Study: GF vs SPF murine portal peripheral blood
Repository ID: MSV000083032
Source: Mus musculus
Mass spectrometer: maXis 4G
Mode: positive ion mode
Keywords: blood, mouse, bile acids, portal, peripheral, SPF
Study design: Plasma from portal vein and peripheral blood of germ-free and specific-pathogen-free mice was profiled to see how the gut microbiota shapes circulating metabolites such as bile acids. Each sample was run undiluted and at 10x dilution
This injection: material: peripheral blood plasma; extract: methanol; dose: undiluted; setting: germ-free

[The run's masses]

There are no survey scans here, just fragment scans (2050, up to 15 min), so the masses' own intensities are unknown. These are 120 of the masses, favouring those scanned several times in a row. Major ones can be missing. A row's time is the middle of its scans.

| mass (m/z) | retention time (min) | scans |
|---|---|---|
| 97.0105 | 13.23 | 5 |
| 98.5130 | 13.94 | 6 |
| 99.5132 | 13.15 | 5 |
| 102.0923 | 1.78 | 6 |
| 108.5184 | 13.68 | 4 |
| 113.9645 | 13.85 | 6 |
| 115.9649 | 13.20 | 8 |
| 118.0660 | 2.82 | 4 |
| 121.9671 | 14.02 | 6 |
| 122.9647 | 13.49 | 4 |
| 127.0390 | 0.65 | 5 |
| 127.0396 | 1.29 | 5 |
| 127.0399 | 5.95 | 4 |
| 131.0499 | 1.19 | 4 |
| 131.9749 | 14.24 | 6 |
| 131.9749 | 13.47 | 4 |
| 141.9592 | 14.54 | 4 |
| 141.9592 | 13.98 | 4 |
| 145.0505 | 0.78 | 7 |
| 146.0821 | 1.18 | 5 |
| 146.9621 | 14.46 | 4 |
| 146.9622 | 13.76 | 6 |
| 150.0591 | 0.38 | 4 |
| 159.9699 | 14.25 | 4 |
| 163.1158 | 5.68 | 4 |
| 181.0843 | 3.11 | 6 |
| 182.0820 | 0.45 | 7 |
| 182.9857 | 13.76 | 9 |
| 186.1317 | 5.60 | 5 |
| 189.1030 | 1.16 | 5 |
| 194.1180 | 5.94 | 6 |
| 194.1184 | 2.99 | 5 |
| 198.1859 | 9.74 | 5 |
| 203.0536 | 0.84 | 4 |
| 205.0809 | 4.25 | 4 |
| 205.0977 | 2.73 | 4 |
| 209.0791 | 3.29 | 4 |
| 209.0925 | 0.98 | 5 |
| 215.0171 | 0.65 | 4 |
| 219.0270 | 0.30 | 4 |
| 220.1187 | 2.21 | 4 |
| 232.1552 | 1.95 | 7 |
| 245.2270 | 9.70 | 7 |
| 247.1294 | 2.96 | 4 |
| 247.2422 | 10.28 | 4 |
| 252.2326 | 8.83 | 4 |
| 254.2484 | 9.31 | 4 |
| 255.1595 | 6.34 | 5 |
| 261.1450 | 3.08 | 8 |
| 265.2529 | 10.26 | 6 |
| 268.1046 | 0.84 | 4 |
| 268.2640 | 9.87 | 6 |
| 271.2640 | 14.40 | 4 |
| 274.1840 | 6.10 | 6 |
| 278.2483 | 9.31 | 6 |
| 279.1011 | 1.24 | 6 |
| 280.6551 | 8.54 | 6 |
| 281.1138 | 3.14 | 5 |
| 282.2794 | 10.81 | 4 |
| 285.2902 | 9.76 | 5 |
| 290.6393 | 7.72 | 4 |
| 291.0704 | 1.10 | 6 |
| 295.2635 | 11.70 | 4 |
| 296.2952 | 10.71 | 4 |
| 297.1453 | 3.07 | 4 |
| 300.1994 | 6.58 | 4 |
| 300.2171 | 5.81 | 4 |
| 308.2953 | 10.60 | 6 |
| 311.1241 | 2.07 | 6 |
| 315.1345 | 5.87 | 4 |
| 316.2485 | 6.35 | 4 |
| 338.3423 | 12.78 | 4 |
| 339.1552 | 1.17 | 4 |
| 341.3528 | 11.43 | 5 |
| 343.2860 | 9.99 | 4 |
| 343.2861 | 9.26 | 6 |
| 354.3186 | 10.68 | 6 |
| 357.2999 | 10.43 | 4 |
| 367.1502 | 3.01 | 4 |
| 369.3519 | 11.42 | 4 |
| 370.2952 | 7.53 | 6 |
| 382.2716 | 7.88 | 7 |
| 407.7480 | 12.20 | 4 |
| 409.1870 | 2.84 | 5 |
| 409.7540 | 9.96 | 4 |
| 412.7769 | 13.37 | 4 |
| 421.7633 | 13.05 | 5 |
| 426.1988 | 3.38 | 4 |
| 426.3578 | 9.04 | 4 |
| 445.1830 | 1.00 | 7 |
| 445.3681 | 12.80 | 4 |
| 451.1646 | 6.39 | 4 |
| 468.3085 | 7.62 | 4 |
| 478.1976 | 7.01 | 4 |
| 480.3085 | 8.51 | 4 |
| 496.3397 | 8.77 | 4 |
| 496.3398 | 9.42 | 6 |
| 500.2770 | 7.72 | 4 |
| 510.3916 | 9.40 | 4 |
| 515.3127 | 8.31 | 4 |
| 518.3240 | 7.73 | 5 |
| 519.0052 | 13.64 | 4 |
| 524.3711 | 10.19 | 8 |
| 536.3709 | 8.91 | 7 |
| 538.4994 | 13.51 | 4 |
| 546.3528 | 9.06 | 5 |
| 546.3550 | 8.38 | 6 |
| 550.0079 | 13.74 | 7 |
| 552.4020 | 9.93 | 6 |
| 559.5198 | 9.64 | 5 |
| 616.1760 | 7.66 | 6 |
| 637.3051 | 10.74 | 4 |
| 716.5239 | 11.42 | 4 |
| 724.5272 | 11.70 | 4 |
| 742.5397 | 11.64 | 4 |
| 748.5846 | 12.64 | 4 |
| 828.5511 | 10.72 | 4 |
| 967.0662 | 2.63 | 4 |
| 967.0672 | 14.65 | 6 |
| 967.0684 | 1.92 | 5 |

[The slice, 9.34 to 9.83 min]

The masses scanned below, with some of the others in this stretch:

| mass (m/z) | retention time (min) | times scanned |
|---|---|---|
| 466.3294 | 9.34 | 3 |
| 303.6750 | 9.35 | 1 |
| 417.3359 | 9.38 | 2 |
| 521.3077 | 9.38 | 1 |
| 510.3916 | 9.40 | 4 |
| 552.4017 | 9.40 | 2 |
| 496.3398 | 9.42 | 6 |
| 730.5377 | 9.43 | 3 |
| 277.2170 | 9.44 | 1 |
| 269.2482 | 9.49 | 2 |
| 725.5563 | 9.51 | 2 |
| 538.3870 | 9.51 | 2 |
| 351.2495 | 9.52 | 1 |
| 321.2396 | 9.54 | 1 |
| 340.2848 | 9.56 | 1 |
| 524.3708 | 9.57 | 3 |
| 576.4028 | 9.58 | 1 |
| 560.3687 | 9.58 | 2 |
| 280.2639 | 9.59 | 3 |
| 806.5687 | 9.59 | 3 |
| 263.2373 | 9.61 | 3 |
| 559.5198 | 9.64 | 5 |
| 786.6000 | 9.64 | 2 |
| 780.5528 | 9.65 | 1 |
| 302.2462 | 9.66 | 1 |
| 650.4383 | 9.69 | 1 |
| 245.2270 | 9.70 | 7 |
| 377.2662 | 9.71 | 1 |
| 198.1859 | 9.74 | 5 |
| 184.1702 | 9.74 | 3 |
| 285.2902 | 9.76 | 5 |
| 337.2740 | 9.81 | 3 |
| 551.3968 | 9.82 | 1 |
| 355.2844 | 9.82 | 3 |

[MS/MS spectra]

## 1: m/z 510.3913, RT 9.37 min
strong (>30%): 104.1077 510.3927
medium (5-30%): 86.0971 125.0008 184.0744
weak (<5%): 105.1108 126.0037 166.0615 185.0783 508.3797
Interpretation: Likely the lipid LPC O-18:0 (C26H56NO6P, [M+H]+).
Peak assignments:
510.3927 C26H57NO6P+ precursor
184.0744 C5H15NO4P+
125.0008 C2H6O4P+
104.1077 C5H14NO+
86.0971 C5H12N+

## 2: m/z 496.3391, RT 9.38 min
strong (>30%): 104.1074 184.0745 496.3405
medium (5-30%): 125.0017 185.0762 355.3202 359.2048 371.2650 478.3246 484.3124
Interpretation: Composition C24H51NO7P+; not identified further.
Peak assignments:
496.3405 C24H51NO7P+ precursor
184.0745 C5H15NO4P+
104.1074 C5H14NO+

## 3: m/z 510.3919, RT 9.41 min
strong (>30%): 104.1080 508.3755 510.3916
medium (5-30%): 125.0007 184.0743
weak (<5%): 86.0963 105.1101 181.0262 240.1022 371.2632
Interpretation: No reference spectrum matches. No formula scored well. Low-mass fragments fit 104.1080 C5H14NO+, 86.0963 C5H12N+. Possible markers: 104.1080 (choline).

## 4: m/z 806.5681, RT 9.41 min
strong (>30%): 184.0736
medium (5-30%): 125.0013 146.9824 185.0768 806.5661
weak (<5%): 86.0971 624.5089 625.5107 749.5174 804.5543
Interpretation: Ion C46H81NO8P+, likely [M+H]+ of C46H80NO8P; structure open.
Peak assignments:
806.5661 C46H81NO8P+ precursor
184.0736 C5H15NO4P+
125.0013 C2H6O4P+
86.0971 C5H12N+

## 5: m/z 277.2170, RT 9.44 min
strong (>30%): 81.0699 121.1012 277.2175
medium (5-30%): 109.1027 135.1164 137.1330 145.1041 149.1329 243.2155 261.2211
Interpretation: Tentative composition C18H29O2+.

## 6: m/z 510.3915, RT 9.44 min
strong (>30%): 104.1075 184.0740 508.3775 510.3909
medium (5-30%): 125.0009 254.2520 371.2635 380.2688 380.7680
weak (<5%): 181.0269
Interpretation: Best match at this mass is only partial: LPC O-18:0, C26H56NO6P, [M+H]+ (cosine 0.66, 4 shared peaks). Tentative formulas, best first: C26H57NO6P+ 0.60. The first would be C26H56NO6P as [M+H]+. Under C26H57NO6P+: fragment formulas: 184.0740 C5H15NO4P+, 181.0269 C5H10O5P+, 125.0009 C2H6O4P+, 104.1075 C5H14NO+.

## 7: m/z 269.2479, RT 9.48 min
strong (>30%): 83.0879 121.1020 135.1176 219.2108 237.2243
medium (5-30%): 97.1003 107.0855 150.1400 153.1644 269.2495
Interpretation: Composition C17H33O2+; not identified further. This scan alone may not settle the call.

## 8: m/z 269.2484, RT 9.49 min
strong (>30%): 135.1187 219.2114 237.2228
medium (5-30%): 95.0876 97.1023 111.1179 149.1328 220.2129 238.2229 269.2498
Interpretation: Composition C17H33O2+; not identified further. Class: Fatty Acyls.
Peak assignments:
269.2498 C17H33O2+ precursor
237.2228 C16H29O+ (CH4O lost)
219.2114 C16H27+
111.1179 C8H15+ (C9H18O2 lost)
97.1023 C7H13+ (C10H20O2 lost)

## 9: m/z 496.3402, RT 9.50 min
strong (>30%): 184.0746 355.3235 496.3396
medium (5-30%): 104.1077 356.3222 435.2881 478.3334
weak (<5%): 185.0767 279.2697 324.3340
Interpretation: Composition C24H51NO7P+; not identified further. This scan alone may not settle the call.
Peak assignments:
496.3396 C24H51NO7P+ precursor
478.3334 C24H49NO6P+ (H2O lost)
435.2881 C22H44O6P+ (C2H7NO lost)
355.3235 C22H43O3+ (C2H8NO4P lost)
279.2697 C19H35O+
184.0746 C5H15NO4P+
104.1077 C5H14NO+

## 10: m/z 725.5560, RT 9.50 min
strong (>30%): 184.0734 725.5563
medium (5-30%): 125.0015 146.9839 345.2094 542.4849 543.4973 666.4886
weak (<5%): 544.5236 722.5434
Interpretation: Ion C41H78N2O6P+, likely [M+H]+ of C41H77N2O6P; structure open. This scan alone may not settle the call.
Peak assignments:
666.4886 C38H69NO6P+ (C3H9N lost)
543.4973 C40H63+
184.0734 C5H15NO4P+
125.0015 C2H6O4P+

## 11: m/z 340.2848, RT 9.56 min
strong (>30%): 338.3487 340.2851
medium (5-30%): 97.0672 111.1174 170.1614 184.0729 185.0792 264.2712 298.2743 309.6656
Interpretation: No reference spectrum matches. No formula scored well. Low-mass fragments fit 111.1174 C8H15+.

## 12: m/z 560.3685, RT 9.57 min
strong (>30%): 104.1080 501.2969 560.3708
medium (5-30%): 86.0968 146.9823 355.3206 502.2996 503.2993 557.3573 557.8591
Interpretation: Likely the lipid LPC 19:0 (C27H56NO7P, [M+Na]+). This scan alone may not settle the call.
Peak assignments:
560.3708 C27H56NNaO7P+ precursor
501.2969 C24H47NaO7P+ (C3H9N lost)
146.9823 C2H5NaO4P+
104.1080 C5H14NO+
86.0968 C5H12N+

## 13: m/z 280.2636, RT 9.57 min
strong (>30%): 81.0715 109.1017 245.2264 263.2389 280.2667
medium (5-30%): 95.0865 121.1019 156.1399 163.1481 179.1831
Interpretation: Tentatively the lipid FA 18:2 amide (C18H33NO, [M+H]+).
Peak assignments:
280.2667 C18H34NO+ precursor
263.2389 C18H31O+ (NH3 lost)
163.1481 C12H19+ (C6H15NO lost)
156.1399 C9H18NO+ (C9H16 lost)
121.1019 C9H13+ (C9H21NO lost)
109.1017 C8H13+ (C10H21NO lost)
95.0865 C7H11+ (C11H23NO lost)

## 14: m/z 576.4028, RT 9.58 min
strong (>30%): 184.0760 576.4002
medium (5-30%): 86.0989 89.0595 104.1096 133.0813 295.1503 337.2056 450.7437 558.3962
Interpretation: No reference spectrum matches. No formula scored well. Precursor loses H2O to 558.3962. Low-mass fragments fit 89.0595 C4H9O2+. Possible markers: 89.0595 (polyethylene glycol unit).

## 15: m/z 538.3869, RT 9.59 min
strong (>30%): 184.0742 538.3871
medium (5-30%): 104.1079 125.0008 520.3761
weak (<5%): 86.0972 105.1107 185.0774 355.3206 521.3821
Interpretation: Elutes with scan 12, and together they fit one molecule, C27H56NO7P, as [M+Na]+ there and [M+H]+ here. Lipid: LPC 19:0 (C27H56NO7P, [M+H]+).
Peak assignments:
538.3871 C27H57NO7P+ precursor
184.0742 C5H15NO4P+
125.0008 C2H6O4P+
104.1079 C5H14NO+
86.0972 C5H12N+

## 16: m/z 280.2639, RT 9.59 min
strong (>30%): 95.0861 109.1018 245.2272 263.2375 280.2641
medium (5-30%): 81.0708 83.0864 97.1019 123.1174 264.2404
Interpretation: Likely the lipid FA 18:2 amide (C18H33NO, [M+H]+).
Peak assignments:
280.2641 C18H34NO+ precursor
263.2375 C18H31O+ (NH3 lost)
245.2272 C18H29+ (H2O + NH3 lost)
123.1174 C9H15+ (C9H19NO lost)
109.1018 C8H13+ (C10H21NO lost)
97.1019 C7H13+ (C11H21NO lost)
95.0861 C7H11+ (C11H23NO lost)
83.0864 C6H11+ (C12H23NO lost)
81.0708 C6H9+ (C12H25NO lost)

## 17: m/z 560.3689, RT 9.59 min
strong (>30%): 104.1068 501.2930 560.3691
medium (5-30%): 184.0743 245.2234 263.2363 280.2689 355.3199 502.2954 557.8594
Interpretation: Likely the lipid LPC 19:0 (C27H56NO7P, [M+Na]+).

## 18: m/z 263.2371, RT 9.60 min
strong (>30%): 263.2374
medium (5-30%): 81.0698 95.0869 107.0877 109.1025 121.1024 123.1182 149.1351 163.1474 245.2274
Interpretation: Elutes with scan 16, and the two masses fit one molecule, C18H33NO, as [M+H]+ there and [M+H-NH3]+ here. The ion is then C18H31O+.
Peak assignments:
263.2374 C18H31O+ precursor
245.2274 C18H29+ (H2O lost)
123.1182 C9H15+ (C9H16O lost)
121.1024 C9H13+ (C9H18O lost)
109.1025 C8H13+ (C10H18O lost)
95.0869 C7H11+ (C11H20O lost)
81.0698 C6H9+ (C12H22O lost)

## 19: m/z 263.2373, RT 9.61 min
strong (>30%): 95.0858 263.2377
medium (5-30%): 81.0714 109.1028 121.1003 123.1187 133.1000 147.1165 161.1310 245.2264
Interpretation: Comes out with scan 16, and together they fit one molecule, C18H33NO, as [M+H]+ there and [M+H-NH3]+ here. That would make the ion C18H31O+.

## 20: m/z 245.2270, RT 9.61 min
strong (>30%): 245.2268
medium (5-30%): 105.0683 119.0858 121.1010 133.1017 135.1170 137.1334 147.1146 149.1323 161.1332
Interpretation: Composition C18H29+; not identified further. Possibly formed in the source.

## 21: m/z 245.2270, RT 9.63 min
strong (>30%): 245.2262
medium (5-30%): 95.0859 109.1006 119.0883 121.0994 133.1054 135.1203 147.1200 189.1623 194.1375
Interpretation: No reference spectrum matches. No formula scored well. Low-mass fragments fit 95.0859 C7H11+.

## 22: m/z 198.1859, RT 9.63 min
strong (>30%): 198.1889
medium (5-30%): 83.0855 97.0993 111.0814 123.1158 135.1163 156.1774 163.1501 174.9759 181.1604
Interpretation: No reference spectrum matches. No formula scored well. Precursor loses NH3 to 181.1604, H2O + NH3 to 163.1501, C2H2O to 156.1774. Low-mass fragments fit 111.0814 C7H11O+, 83.0855 C6H11+.

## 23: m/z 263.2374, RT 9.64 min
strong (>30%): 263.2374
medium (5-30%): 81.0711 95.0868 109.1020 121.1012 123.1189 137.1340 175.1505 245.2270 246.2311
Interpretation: Comes out with scan 16, and the two masses fit one molecule, C18H33NO, as [M+H]+ there and [M+H-NH3]+ here. So this ion is probably C18H31O+.
Peak assignments:
263.2374 C18H31O+ precursor
245.2270 C18H29+ (H2O lost)
137.1340 C10H17+ (C8H14O lost)
121.1012 C9H13+ (C9H18O lost)
109.1020 C8H13+ (C10H18O lost)
95.0868 C7H11+ (C11H20O lost)
81.0711 C6H9+ (C12H22O lost)

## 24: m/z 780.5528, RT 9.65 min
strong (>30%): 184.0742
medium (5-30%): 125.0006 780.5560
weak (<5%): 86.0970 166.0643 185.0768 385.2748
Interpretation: Composition C42H80NNaO8P+; not identified further. Class: Glycerophospholipids. Another ion of the same compound would help confirm this.

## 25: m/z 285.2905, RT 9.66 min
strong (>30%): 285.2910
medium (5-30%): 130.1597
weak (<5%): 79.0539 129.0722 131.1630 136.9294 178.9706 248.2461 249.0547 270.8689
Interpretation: Tentative composition C17H37N2O+.
Peak assignments:
285.2910 C17H37N2O+ precursor
130.1597 C8H20N+ (C9H17NO lost)

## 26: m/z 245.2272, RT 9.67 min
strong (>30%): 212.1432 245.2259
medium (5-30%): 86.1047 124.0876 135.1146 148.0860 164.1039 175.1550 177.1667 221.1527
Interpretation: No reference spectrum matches. No formula scored well. Precursor loses C5H8 to 177.1667.

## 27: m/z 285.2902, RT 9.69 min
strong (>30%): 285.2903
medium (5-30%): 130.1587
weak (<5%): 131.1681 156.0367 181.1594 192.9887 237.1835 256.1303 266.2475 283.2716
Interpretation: Tentative composition C17H37N2O+. This scan alone may not settle the call.

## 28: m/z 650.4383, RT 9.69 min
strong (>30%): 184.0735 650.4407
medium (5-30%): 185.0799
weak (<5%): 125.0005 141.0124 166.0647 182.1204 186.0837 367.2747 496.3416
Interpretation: Tentatively the lipid PC 25:1;O (C33H64NO9P, [M+H]+).
Peak assignments:
650.4407 C33H65NO9P+ precursor
184.0735 C5H15NO4P+
125.0005 C2H6O4P+

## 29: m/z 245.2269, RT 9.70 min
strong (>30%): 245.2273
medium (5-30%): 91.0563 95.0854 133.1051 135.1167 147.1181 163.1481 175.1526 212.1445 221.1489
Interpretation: Composition C18H29+; not identified further. This scan alone may not settle the call.

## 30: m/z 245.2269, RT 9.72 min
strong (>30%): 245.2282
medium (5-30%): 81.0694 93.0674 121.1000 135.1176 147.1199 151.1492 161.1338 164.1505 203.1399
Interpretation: Tentative composition C18H29+.

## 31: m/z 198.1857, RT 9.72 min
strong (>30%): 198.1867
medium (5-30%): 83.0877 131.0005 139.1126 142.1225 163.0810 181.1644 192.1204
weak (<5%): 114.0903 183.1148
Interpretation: Tentative composition C12H24NO+.

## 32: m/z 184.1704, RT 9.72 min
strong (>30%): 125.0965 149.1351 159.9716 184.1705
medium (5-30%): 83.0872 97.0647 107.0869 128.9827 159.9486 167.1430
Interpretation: Tentative composition C11H22NO+. This scan alone may not settle the call.

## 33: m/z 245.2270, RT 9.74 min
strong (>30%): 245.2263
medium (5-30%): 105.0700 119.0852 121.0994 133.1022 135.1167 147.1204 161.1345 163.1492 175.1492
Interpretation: Tentative composition C18H29+. This scan alone may not settle the call.

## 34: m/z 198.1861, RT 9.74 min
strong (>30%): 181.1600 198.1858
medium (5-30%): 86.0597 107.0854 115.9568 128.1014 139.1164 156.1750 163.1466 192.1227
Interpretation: Tentative composition C12H24NO+. This scan alone may not settle the call.

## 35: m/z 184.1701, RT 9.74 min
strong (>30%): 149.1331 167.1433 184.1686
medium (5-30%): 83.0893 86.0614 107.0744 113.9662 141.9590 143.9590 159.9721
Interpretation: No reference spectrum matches. No formula scored well. Precursor loses H2O + NH3 to 149.1331.

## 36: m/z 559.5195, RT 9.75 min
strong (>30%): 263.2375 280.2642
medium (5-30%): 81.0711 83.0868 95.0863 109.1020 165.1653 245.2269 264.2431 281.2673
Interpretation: Elutes with scan 16, and the two masses fit one molecule, C18H33NO, as [M+H]+ there and [2M+H]+ here. The ion is then C36H67N2O2+.
Peak assignments:
280.2642 C18H34NO+
263.2375 C18H31O+
245.2269 C18H29+
165.1653 C12H21+
109.1020 C8H13+
95.0863 C7H11+
83.0868 C6H11+
81.0711 C6H9+

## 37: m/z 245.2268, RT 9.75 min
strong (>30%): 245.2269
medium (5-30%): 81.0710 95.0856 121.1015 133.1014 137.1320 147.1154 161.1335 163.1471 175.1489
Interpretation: Composition C18H29+; not identified further. This scan alone may not settle the call.
Peak assignments:
245.2269 C18H29+ precursor
175.1489 C13H19+ (C5H10 lost)
161.1335 C12H17+ (C6H12 lost)
133.1014 C10H13+ (C8H16 lost)
121.1015 C9H13+ (C9H16 lost)
95.0856 C7H11+ (C11H18 lost)
81.0710 C6H9+ (C12H20 lost)

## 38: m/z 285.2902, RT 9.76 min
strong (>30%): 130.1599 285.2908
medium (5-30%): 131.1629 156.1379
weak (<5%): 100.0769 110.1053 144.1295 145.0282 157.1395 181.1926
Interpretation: Ion C17H37N2O+, likely [M+H]+ of C17H36N2O; structure open. This scan alone may not settle the call.
Peak assignments:
285.2908 C17H37N2O+ precursor
130.1599 C8H20N+ (C9H17NO lost)

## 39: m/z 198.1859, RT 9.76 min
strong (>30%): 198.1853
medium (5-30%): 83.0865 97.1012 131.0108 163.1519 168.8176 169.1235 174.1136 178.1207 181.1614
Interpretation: Tentative composition C12H24NO+. This scan alone may not settle the call.

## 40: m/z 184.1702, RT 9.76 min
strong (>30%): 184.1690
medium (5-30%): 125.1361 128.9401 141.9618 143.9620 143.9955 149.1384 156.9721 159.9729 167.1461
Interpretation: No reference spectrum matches. No formula scored well.

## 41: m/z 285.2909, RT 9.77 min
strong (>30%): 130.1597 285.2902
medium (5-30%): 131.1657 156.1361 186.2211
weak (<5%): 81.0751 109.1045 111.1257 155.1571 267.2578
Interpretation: Tentative composition C17H37N2O+. This scan alone may not settle the call.
Peak assignments:
285.2902 C17H37N2O+ precursor
130.1597 C8H20N+ (C9H17NO lost)

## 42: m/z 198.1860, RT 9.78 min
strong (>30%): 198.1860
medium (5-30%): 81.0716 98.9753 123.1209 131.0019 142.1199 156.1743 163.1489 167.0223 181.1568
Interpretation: Tentative composition C12H24NO+. This scan alone may not settle the call.

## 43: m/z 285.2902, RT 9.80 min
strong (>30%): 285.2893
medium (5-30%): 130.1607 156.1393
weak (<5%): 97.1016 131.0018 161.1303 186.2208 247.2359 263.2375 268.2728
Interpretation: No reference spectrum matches. No formula scored well. Low-mass fragments fit 156.1393 C9H18NO+, 97.1016 C7H13+.

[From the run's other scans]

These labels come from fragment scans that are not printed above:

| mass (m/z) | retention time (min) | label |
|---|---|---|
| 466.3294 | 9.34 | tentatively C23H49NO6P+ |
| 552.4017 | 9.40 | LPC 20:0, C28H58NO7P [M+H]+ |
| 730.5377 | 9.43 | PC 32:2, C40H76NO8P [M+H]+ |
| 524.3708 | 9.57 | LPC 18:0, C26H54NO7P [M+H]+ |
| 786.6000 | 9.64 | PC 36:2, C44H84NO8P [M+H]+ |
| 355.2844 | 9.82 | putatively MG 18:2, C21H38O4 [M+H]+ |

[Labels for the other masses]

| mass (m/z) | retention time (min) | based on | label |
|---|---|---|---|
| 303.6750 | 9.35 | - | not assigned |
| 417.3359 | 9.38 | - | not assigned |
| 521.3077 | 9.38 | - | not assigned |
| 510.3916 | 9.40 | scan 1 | likely LPC O-18:0, C26H56NO6P [M+H]+ |
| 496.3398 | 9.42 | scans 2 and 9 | C24H51NO7P+ |
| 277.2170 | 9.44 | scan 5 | tentatively C18H29O2+ |
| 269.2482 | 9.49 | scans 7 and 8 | probably C17H33O2+ |
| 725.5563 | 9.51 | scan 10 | probably C41H77N2O6P [M+H]+ |
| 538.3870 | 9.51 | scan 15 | LPC 19:0, C27H56NO7P [M+H]+ |
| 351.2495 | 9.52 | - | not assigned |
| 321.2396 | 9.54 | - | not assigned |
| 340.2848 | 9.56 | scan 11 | not assigned |
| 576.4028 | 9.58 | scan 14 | not assigned |
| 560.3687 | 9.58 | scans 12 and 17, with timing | probably [M+Na]+ of the molecule that gives 538.3870 (LPC 19:0) |
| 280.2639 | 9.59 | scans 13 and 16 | likely FA 18:2 amide, C18H33NO [M+H]+ |
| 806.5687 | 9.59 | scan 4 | probably C46H80NO8P [M+H]+ |
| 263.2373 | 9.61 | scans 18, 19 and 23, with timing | probably [M+H-NH3]+ of the molecule that gives 280.2639 (likely FA 18:2 amide) |
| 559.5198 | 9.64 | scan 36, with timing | probably [2M+H]+ of the molecule that gives 280.2639 (likely FA 18:2 amide) |
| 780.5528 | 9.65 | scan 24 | probably C42H80NNaO8P+ |
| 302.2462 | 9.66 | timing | probably [M+Na]+ of the molecule that gives 280.2639 (likely FA 18:2 amide) |
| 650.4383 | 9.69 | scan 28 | tentatively PC 25:1;O, C33H64NO9P [M+H]+ |
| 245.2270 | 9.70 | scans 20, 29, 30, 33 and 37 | probably C18H29+ |
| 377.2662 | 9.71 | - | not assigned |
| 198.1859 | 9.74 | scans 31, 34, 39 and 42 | tentatively C12H24NO+ |
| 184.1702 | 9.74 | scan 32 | tentatively C11H22NO+ |
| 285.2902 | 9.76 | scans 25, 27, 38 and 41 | probably C17H36N2O [M+H]+ |
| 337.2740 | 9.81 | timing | probably [M+H-H2O]+ of the molecule that gives 355.2844 (putatively MG 18:2) |
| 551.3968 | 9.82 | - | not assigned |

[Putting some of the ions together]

- At 9.51 min, 2 masses probably come from one molecule, LPC 19:0 (C27H56NO7P): 538.3870 [M+H]+ and 560.3687 [M+Na]+.
- At 9.59 min, 4 masses probably come from one molecule, likely FA 18:2 amide (C18H33NO): 280.2639 [M+H]+, 302.2462 [M+Na]+, 559.5198 [2M+H]+ and 263.2373 [M+H-NH3]+.
- At 9.82 min, 2 masses probably come from one molecule, putatively MG 18:2 (C21H38O4): 355.2844 [M+H]+ and 337.2740 [M+H-H2O]+.